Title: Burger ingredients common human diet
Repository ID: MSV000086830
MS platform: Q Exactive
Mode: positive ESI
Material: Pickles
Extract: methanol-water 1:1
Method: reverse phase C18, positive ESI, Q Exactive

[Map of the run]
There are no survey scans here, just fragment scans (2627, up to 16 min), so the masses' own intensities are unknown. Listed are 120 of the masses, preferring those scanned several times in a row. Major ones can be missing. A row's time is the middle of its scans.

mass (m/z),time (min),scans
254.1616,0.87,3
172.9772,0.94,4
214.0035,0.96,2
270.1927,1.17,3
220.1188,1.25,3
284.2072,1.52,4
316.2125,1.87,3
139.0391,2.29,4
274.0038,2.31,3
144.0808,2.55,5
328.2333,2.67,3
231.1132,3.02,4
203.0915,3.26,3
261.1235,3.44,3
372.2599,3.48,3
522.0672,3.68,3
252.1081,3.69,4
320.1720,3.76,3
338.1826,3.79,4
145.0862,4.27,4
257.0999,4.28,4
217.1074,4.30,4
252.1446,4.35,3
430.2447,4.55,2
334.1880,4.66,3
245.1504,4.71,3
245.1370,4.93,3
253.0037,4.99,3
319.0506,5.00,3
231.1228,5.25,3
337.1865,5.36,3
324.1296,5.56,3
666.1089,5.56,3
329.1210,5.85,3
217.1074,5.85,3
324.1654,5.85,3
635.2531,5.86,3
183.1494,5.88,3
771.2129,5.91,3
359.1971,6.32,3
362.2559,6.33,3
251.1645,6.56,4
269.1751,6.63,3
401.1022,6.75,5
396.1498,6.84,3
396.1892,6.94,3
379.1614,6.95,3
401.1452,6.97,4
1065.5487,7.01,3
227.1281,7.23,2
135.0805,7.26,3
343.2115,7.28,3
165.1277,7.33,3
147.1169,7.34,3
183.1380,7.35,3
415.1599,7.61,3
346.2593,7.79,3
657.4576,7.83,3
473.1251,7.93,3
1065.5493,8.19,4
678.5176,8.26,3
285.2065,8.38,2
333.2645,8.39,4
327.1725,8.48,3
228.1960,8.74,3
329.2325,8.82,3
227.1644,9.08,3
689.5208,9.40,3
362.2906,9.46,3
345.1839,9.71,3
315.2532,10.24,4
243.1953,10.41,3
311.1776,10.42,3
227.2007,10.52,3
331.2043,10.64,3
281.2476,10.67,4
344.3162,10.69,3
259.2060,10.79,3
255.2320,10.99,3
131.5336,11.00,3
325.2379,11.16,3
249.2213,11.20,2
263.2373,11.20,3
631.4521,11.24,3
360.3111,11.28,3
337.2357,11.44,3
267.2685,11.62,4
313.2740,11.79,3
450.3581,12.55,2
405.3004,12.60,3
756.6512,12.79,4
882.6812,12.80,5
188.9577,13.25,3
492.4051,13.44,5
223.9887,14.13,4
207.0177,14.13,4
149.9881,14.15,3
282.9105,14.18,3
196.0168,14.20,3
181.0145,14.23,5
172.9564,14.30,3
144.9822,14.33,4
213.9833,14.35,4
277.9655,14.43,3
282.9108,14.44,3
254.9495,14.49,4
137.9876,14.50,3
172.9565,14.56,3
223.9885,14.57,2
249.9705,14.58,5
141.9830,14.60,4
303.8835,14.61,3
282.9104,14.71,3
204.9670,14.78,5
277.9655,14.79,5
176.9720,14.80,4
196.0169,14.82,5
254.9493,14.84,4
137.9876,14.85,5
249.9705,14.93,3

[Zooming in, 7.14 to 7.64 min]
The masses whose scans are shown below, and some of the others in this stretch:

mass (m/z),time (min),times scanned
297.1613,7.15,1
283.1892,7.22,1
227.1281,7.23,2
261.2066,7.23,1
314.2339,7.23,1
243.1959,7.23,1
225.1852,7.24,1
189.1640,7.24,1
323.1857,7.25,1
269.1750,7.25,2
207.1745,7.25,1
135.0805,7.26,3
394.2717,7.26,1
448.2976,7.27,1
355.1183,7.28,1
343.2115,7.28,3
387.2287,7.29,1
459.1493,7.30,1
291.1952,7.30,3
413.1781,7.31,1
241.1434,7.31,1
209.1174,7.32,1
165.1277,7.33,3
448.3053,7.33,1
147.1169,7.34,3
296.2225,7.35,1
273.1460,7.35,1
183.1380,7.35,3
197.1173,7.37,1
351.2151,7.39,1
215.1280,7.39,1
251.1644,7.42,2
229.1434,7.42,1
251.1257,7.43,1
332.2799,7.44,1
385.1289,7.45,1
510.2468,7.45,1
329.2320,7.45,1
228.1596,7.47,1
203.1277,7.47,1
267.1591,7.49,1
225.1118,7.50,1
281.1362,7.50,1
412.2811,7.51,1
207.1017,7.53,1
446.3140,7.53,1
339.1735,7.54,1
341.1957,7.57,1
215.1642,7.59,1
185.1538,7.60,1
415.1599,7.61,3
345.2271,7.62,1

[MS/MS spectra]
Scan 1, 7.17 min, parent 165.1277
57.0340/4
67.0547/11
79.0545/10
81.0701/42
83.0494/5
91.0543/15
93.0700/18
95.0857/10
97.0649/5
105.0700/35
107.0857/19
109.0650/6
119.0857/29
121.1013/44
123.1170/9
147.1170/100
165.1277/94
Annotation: The ion is C11H17O+. Likely class: Organooxygen compounds.
Fragment ions:
57.0340: C3H5O+
67.0547: C5H7+ (C6H10O lost)
79.0545: C6H7+ (C5H10O lost)
81.0701: C6H9+ (C5H8O lost)
83.0494: C5H7O+ (C6H10 lost)
91.0543: C7H7+ (C4H10O lost)
93.0700: C7H9+ (C4H8O lost)
95.0857: C7H11+ (C4H6O lost)
97.0649: C6H9O+ (C5H8 lost)
105.0700: C8H9+ (C3H8O lost)
107.0857: C8H11+ (C3H6O lost)
109.0650: C7H9O+ (C4H8 lost)
119.0857: C9H11+ (C2H6O lost)
123.1170: C9H15+ (C2H2O lost)
147.1170: C11H15+ (H2O lost)
165.1277: precursor

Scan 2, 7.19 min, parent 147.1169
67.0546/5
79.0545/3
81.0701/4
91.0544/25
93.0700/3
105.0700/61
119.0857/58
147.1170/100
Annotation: The ion is C11H15+.
Fragment ions:
67.0546: C5H7+ (C6H8 lost)
79.0545: C6H7+ (C5H8 lost)
81.0701: C6H9+ (C5H6 lost)
91.0544: C7H7+ (C4H8 lost)
93.0700: C7H9+ (C4H6 lost)
105.0700: C8H9+ (C3H6 lost)
119.0857: C9H11+ (C2H4 lost)
147.1170: precursor

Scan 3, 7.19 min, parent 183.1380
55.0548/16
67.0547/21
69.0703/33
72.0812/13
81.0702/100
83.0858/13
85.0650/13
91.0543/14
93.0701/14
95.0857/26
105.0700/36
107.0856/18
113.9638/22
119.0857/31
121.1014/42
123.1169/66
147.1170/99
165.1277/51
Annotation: The ion is C11H19O2+.
Fragment ions:
55.0548: C4H7+
67.0547: C5H7+
69.0703: C5H9+
81.0702: C6H9+
83.0858: C6H11+
85.0650: C5H9O+ (C6H10O lost)
91.0543: C7H7+
93.0701: C7H9+ (C4H10O2 lost)
95.0857: C7H11+ (C4H8O2 lost)
105.0700: C8H9+
107.0856: C8H11+ (C3H8O2 lost)
119.0857: C9H11+
123.1169: C9H15+ (C2H4O2 lost)
147.1170: C11H15+ (2 H2O lost)
165.1277: C11H17O+ (H2O lost)

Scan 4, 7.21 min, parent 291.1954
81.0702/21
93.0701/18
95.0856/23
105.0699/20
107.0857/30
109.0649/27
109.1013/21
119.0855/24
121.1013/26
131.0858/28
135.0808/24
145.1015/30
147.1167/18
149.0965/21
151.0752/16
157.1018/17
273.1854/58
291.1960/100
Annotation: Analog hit: FA 18:2;O3 | [M+H-2H2O]+ | delta -2.0157 | -H2. (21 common, 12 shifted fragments) That gives C18H27O3+. The formula is firmer than the structure.
Fragment ions:
81.0702: C6H9+
93.0701: C7H9+
95.0856: C7H11+
105.0699: C8H9+
107.0857: C8H11+
109.0649: C7H9O+
109.1013: C8H13+
119.0855: C9H11+
131.0858: C10H11+
135.0808: C9H11O+
145.1015: C11H13+
147.1167: C11H15+
149.0965: C10H13O+
157.1018: C12H13+
273.1854: C18H25O2+ (H2O lost)
291.1960: precursor

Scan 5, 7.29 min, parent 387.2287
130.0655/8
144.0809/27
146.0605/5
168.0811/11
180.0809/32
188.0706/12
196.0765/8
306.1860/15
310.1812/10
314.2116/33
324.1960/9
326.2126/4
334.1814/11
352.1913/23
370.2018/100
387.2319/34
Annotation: Likely formula C22H30N2O4 ([M+H]+, ion C22H31N2O4+).
Ranked candidates for C22H30N2O4 [M+H]+:
CCOC(=O)CCCCCCCC1NC(C(=O)O)Cc2c1[nH]c1ccccc21 (in silico) 0.16
something else 0.84
Fragment ions:
130.0655: C9H8N+
144.0809: C10H10N+
146.0605: C9H8NO+
168.0811: C12H10N+
180.0809: C13H10N+
188.0706: C11H10NO2+
196.0765: C13H10NO+
306.1860: C21H24NO+
310.1812: C20H24NO2+ (C2H7NO2 lost)
314.2116: C20H28NO2+ (C2H3NO2 lost)
324.1960: C21H26NO2+ (CH5NO2 lost)
326.2126: C21H28NO2+ (CH3NO2 lost)
334.1814: C22H24NO2+ (2 H2O + NH3 lost)
352.1913: C22H26NO3+ (H2O + NH3 lost)
370.2018: C22H28NO4+ (NH3 lost)
387.2319: precursor

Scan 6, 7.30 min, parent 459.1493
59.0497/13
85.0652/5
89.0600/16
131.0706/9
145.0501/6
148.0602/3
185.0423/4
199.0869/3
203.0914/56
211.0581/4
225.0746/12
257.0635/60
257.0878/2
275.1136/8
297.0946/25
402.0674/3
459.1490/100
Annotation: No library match. Formula: undetermined. Small ions: 145.0501 C6H9O4+, 131.0706 C6H11O3+, 89.0600 C4H9O2+, 85.0652 C5H9O+, 59.0497 C3H7O+. Possible markers: 89.0600 (polyethylene glycol unit).

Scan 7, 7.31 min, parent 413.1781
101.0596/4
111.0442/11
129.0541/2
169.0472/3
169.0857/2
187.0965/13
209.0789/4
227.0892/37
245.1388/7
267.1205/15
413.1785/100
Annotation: Likely formula C18H30O9 ([M+Na]+, ion C18H30NaO9+).
Fragment ions:
101.0596: C5H9O2+
111.0442: C6H7O2+
129.0541: C6H9O3+
169.0472: C6H10NaO4+
169.0857: C9H13O3+
187.0965: C9H15O4+
209.0789: C9H14NaO4+
227.0892: C9H16NaO5+
245.1388: C12H21O5+
267.1205: C12H20NaO5+
413.1785: precursor

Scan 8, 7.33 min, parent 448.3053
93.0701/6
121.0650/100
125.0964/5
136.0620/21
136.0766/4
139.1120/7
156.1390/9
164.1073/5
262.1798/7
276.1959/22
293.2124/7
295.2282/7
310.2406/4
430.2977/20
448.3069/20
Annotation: Tentative composition C26H42NO5+.
Fragment ions:
93.0701: C7H9+
121.0650: C8H9O+
125.0964: C8H13O+
136.0766: C8H10NO+
139.1120: C9H15O+
156.1390: C9H18NO+
164.1073: C10H14NO+
262.1798: C16H24NO2+
276.1959: C17H26NO2+
293.2124: C18H29O3+
295.2282: C18H31O3+
448.3069: precursor

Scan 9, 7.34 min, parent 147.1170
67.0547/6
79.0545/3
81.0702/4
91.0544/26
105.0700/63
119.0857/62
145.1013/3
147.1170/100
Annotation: The ion is C11H15+.
Fragment ions:
67.0547: C5H7+ (C6H8 lost)
79.0545: C6H7+ (C5H8 lost)
81.0702: C6H9+ (C5H6 lost)
91.0544: C7H7+ (C4H8 lost)
105.0700: C8H9+ (C3H6 lost)
119.0857: C9H11+ (C2H4 lost)
147.1170: precursor

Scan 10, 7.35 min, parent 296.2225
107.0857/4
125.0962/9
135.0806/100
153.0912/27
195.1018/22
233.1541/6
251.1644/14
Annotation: Tentative composition C17H30NO3+.
Fragment ions:
107.0857: C8H11+
125.0962: C8H13O+
135.0806: C9H11O+
153.0912: C9H13O2+
195.1018: C11H15O3+
233.1541: C15H21O2+
251.1644: C15H23O3+ (C2H7N lost)

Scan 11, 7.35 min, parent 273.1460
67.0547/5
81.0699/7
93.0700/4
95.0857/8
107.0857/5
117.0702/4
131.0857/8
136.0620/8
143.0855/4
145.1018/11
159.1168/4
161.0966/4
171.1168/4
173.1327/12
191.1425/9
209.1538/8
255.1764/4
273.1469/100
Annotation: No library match. Formula: undetermined. Small ions: 173.1327 C13H17+, 159.1168 C12H15+, 145.1018 C11H13+, 136.0620 C5H6N5+, 131.0857 C10H11+, 117.0702 C9H9+, 107.0857 C8H11+, 95.0857 C7H11+, 93.0700 C7H9+, 81.0699 C6H9+, 67.0547 C5H7+. Possible markers: 136.0620 (protonated adenine).

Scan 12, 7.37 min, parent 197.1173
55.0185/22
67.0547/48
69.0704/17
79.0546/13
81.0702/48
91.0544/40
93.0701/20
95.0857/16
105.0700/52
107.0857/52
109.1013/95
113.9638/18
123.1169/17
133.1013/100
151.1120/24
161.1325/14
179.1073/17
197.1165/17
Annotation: The ion is C11H17O3+.
Fragment ions:
55.0185: C3H3O+
67.0547: C5H7+
69.0704: C5H9+
79.0546: C6H7+
81.0702: C6H9+
91.0544: C7H7+
93.0701: C7H9+
95.0857: C7H11+
105.0700: C8H9+ (C3H8O3 lost)
107.0857: C8H11+ (C3H6O3 lost)
109.1013: C8H13+ (C3H4O3 lost)
123.1169: C9H15+ (C2H2O3 lost)
151.1120: C10H15O+ (CH2O2 lost)
179.1073: C11H15O2+ (H2O lost)
197.1165: precursor

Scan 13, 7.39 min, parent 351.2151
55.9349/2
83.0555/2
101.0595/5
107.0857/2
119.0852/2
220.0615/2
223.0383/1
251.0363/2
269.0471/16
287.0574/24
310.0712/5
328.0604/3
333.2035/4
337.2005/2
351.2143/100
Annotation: The ion is C18H32NaO5+. This ion alone may not settle the call.

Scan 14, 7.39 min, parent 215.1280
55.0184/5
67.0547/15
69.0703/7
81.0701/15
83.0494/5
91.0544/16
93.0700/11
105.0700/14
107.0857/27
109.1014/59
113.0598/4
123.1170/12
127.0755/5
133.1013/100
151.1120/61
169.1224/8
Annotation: Likely formula C11H18O4 ([M+H]+, ion C11H19O4+).
Fragment ions:
55.0184: C3H3O+
67.0547: C5H7+
69.0703: C5H9+
81.0701: C6H9+
83.0494: C5H7O+
91.0544: C7H7+
93.0700: C7H9+
105.0700: C8H9+
107.0857: C8H11+
109.1014: C8H13+
113.0598: C6H9O2+
123.1170: C9H15+ (C2H4O4 lost)
127.0755: C7H11O2+ (C4H8O2 lost)
151.1120: C10H15O+ (CH2O2 + H2O lost)
169.1224: C10H17O2+ (CH2O2 lost)

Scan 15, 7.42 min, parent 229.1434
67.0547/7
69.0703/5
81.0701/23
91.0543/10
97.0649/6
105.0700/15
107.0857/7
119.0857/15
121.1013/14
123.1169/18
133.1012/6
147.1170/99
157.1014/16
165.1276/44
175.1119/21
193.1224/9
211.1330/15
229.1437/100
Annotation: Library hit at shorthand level: FA 12:2;O2 | C12H20O4 | [M+H]+. Class: fatty acid.
Fragment ions:
67.0547: C5H7+
69.0703: C5H9+
81.0701: C6H9+
91.0543: C7H7+
97.0649: C6H9O+
105.0700: C8H9+
107.0857: C8H11+
119.0857: C9H11+
123.1169: C9H15+
147.1170: C11H15+
157.1014: C12H13+
165.1276: C11H17O+ (CH2O2 + H2O lost)
175.1119: C12H15O+ (3 H2O lost)
193.1224: C12H17O2+ (2 H2O lost)
229.1437: precursor

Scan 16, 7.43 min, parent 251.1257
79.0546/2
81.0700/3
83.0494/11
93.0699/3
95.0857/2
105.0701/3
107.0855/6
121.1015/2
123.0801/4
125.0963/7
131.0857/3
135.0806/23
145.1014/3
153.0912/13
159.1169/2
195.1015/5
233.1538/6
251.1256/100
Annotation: Appears at about the same time as scan 15, and together they fit one molecule, C12H20O4, as [M+H]+ there and [M+Na]+ here. So this ion is probably C12H20NaO4+.
Fragment ions:
79.0546: C6H7+
81.0700: C6H9+
83.0494: C5H7O+
93.0699: C7H9+
95.0857: C7H11+
105.0701: C8H9+
107.0855: C8H11+
123.0801: C8H11O+
125.0963: C8H13O+
131.0857: C10H11+
135.0806: C9H11O+
145.1014: C11H13+
153.0912: C9H13O2+ (C3H7NaO2 lost)
159.1169: C12H15+
195.1015: C11H15O3+
251.1256: precursor

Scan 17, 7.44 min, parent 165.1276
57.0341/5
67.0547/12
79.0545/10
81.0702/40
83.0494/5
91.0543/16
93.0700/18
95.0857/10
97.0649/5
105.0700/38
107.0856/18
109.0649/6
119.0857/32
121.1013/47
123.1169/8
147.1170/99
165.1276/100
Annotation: The ion is C11H17O+. Likely class: Organooxygen compounds. Possibly formed in the source.
Fragment ions:
57.0341: C3H5O+
67.0547: C5H7+ (C6H10O lost)
79.0545: C6H7+ (C5H10O lost)
81.0702: C6H9+ (C5H8O lost)
83.0494: C5H7O+ (C6H10 lost)
91.0543: C7H7+ (C4H10O lost)
93.0700: C7H9+ (C4H8O lost)
95.0857: C7H11+ (C4H6O lost)
97.0649: C6H9O+ (C5H8 lost)
105.0700: C8H9+ (C3H8O lost)
107.0856: C8H11+ (C3H6O lost)
109.0649: C7H9O+ (C4H8 lost)
119.0857: C9H11+ (C2H6O lost)
123.1169: C9H15+ (C2H2O lost)
147.1170: C11H15+ (H2O lost)
165.1276: precursor

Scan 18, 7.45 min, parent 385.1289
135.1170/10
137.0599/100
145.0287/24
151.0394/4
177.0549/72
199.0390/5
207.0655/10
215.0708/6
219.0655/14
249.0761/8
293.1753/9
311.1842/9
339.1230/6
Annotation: The ion is C21H21O7+.
Fragment ions:
137.0599: C8H9O2+
145.0287: C9H5O2+
151.0394: C8H7O3+
177.0549: C10H9O3+
199.0390: C12H7O3+
207.0655: C11H11O4+
215.0708: C13H11O3+
219.0655: C12H11O4+
249.0761: C13H13O5+
339.1230: C20H19O5+ (CH2O2 lost)

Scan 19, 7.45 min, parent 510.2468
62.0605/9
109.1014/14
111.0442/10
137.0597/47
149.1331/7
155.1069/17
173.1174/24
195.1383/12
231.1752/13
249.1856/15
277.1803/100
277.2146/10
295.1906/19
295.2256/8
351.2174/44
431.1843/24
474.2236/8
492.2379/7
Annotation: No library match. Ranked ion formulas (unconfirmed): C27H37NNaO7+, score 0.31. Small ions: 173.1174 C9H17O3+, 155.1069 C9H15O2+, 149.1331 C11H17+, 111.0442 C6H7O2+, 109.1014 C8H13+, 62.0605 C2H8NO+.

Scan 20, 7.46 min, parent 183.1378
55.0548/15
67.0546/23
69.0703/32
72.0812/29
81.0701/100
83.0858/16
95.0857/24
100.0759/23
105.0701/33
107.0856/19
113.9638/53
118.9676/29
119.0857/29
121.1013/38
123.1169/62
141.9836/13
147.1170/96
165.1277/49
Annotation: The ion is C11H19O2+.
Fragment ions:
55.0548: C4H7+
67.0546: C5H7+
69.0703: C5H9+
81.0701: C6H9+
83.0858: C6H11+
95.0857: C7H11+ (C4H8O2 lost)
105.0701: C8H9+
107.0856: C8H11+ (C3H8O2 lost)
119.0857: C9H11+
123.1169: C9H15+ (C2H4O2 lost)
147.1170: C11H15+ (2 H2O lost)
165.1277: C11H17O+ (H2O lost)

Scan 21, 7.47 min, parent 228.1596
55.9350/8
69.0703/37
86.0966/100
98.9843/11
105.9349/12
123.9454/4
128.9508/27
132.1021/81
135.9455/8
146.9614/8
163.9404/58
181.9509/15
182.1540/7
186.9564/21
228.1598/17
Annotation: Likely formula C12H21NO3 ([M+H]+, ion C12H22NO3+). Likely class: Carboxylic acids and derivatives.
Fragment ions:
69.0703: C5H9+
86.0966: C5H12N+
132.1021: C6H14NO2+ (C6H8O lost)
182.1540: C11H20NO+ (CH2O2 lost)
228.1598: precursor

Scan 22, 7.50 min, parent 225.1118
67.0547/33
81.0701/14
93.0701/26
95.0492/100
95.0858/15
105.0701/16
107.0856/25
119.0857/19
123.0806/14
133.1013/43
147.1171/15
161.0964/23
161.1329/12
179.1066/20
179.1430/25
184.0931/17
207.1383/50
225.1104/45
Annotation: Tentative composition C12H17O4+. A better scan would help confirm this.
Fragment ions:
67.0547: C5H7+
81.0701: C6H9+
93.0701: C7H9+
95.0492: C6H7O+
95.0858: C7H11+
105.0701: C8H9+
107.0856: C8H11+
119.0857: C9H11+
123.0806: C8H11O+
147.1171: C11H15+ (CH2O4 lost)
161.0964: C11H13O+ (CH2O2 + H2O lost)
179.1066: C11H15O2+ (CH2O2 lost)
225.1104: precursor

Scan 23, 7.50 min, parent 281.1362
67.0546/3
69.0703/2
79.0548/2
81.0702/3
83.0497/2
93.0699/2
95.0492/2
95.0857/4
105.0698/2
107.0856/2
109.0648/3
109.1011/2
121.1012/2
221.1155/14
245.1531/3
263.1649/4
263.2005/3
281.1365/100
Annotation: Tentative composition C13H22NaO5+.
Fragment ions:
67.0546: C5H7+
69.0703: C5H9+
79.0548: C6H7+
81.0702: C6H9+
83.0497: C5H7O+
93.0699: C7H9+
95.0492: C6H7O+
95.0857: C7H11+
105.0698: C8H9+
107.0856: C8H11+
109.0648: C7H9O+
109.1011: C8H13+
221.1155: C11H18NaO3+ (C2H4O2 lost)
281.1365: precursor

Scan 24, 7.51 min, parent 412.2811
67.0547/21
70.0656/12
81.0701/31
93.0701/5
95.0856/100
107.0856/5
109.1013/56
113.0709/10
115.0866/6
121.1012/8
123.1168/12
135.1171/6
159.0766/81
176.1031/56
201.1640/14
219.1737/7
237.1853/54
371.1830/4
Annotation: Tentative composition C21H38N3O5+.
Fragment ions:
67.0547: C5H7+
70.0656: C4H8N+
81.0701: C6H9+
93.0701: C7H9+
95.0856: C7H11+
107.0856: C8H11+
109.1013: C8H13+
113.0709: C5H9N2O+
115.0866: C5H11N2O+
123.1168: C9H15+
159.0766: C6H11N2O3+
176.1031: C6H14N3O3+
201.1640: C15H21+
237.1853: C15H25O2+

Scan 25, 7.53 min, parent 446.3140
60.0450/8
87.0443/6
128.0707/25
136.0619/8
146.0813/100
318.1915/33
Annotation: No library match. Formula: undetermined. Small ions: 146.0813 C6H12NO3+, 136.0619 C5H6N5+, 128.0707 C6H10NO2+, 87.0443 C4H7O2+, 60.0450 C2H6NO+.

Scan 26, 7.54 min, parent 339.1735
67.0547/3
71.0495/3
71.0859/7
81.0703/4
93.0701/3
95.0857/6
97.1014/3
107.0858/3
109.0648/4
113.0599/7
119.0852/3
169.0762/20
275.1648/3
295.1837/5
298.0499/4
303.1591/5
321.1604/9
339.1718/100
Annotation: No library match. Formula: undetermined. Losses from the precursor: CO2 to 295.1837. Small ions: 119.0852 C9H11+, 113.0599 C6H9O2+, 109.0648 C7H9O+, 107.0858 C8H11+, 97.1014 C7H13+, 95.0857 C7H11+, 93.0701 C7H9+, 81.0703 C6H9+, 71.0859 C5H11+, 71.0495 C4H7O+, 67.0547 C5H7+.

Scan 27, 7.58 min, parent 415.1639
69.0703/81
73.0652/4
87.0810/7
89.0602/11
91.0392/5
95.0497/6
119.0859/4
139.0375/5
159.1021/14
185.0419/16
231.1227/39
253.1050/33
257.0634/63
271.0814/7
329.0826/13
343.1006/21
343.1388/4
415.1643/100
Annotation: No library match. Formula: undetermined. Small ions: 159.1021 C8H15O3+, 95.0497 C6H7O+, 91.0392 C3H7O3+, 89.0602 C4H9O2+, 87.0810 C5H11O+, 69.0703 C5H9+.

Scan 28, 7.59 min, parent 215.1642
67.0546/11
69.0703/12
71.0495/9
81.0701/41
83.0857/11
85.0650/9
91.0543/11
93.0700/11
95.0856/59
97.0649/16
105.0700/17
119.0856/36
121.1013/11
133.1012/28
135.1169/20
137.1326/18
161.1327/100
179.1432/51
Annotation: Likely formula C12H22O3 ([M+H]+, ion C12H23O3+).
Fragment ions:
67.0546: C5H7+
69.0703: C5H9+
71.0495: C4H7O+
81.0701: C6H9+
83.0857: C6H11+
85.0650: C5H9O+
91.0543: C7H7+
93.0700: C7H9+
95.0856: C7H11+
97.0649: C6H9O+
105.0700: C8H9+
119.0856: C9H11+
137.1326: C10H17+ (C2H6O3 lost)
161.1327: C12H17+ (3 H2O lost)
179.1432: C12H19O+ (2 H2O lost)

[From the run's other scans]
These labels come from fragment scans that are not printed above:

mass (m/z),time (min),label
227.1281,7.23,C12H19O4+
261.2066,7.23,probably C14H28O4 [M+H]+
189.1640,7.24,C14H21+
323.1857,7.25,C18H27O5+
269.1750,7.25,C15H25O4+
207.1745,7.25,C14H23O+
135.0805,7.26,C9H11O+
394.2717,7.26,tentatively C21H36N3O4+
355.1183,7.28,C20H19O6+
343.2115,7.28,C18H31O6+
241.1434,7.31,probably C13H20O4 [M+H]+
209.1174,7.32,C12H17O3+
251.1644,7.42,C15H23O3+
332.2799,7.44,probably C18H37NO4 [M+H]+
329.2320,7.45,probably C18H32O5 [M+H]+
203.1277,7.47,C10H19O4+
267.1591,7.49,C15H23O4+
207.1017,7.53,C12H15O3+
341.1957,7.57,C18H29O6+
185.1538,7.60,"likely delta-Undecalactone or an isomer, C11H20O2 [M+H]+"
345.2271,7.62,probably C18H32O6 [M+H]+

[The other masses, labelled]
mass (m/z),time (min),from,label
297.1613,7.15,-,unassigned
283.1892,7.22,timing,probably [M+Na]+ of the molecule that gives 261.2066 (C14H28O4)
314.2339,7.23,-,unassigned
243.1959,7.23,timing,probably [M+H-H2O]+ of the molecule that gives 261.2066 (C14H28O4)
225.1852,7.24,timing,probably [M+H-2H2O]+ of the molecule that gives 261.2066 (C14H28O4)
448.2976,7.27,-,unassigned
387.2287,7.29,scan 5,probably C22H30N2O4 [M+H]+
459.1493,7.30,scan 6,unassigned
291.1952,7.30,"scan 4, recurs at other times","C18H27O3+ (perhaps background, or a peak's tail)"
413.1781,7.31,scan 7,probably C18H30O9 [M+Na]+
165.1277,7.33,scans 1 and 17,C11H17O+
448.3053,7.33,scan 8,tentatively C26H42NO5+
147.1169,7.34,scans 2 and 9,C11H15+
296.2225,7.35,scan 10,tentatively C17H30NO3+
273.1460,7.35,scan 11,unassigned
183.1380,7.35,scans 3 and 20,C11H19O2+
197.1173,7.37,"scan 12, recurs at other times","C11H17O3+ (perhaps background, or a peak's tail)"
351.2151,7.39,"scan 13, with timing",probably [M+Na]+ of the molecule that gives 329.2320 (C18H32O5)
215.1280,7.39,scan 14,probably C11H18O4 [M+H]+
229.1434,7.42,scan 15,"putatively FA 12:2;O2, C12H20O4 [M+H]+"
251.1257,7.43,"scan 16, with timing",probably [M+Na]+ of the molecule that gives 229.1434 (putatively FA 12:2;O2)
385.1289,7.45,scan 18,C21H21O7+
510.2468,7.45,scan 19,unassigned
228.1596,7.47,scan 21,probably C12H21NO3 [M+H]+
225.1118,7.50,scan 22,tentatively C12H17O4+
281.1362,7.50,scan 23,tentatively C13H22NaO5+
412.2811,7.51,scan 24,tentatively C21H38N3O5+
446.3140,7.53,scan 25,unassigned
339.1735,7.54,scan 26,unassigned
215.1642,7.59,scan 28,probably C12H22O3 [M+H]+
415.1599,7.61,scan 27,unassigned

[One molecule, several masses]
- At 7.23 min, 4 masses probably come from one molecule, C14H28O4: 261.2066 [M+H]+, 283.1892 [M+Na]+, 243.1959 [M+H-H2O]+ and 225.1852 [M+H-2H2O]+.
- At 7.42 min, 2 masses probably come from one molecule, putatively FA 12:2;O2 (C12H20O4): 229.1434 [M+H]+ and 251.1257 [M+Na]+.
- At 7.45 min, 2 masses probably come from one molecule, C18H32O5: 329.2320 [M+H]+ and 351.2151 [M+Na]+.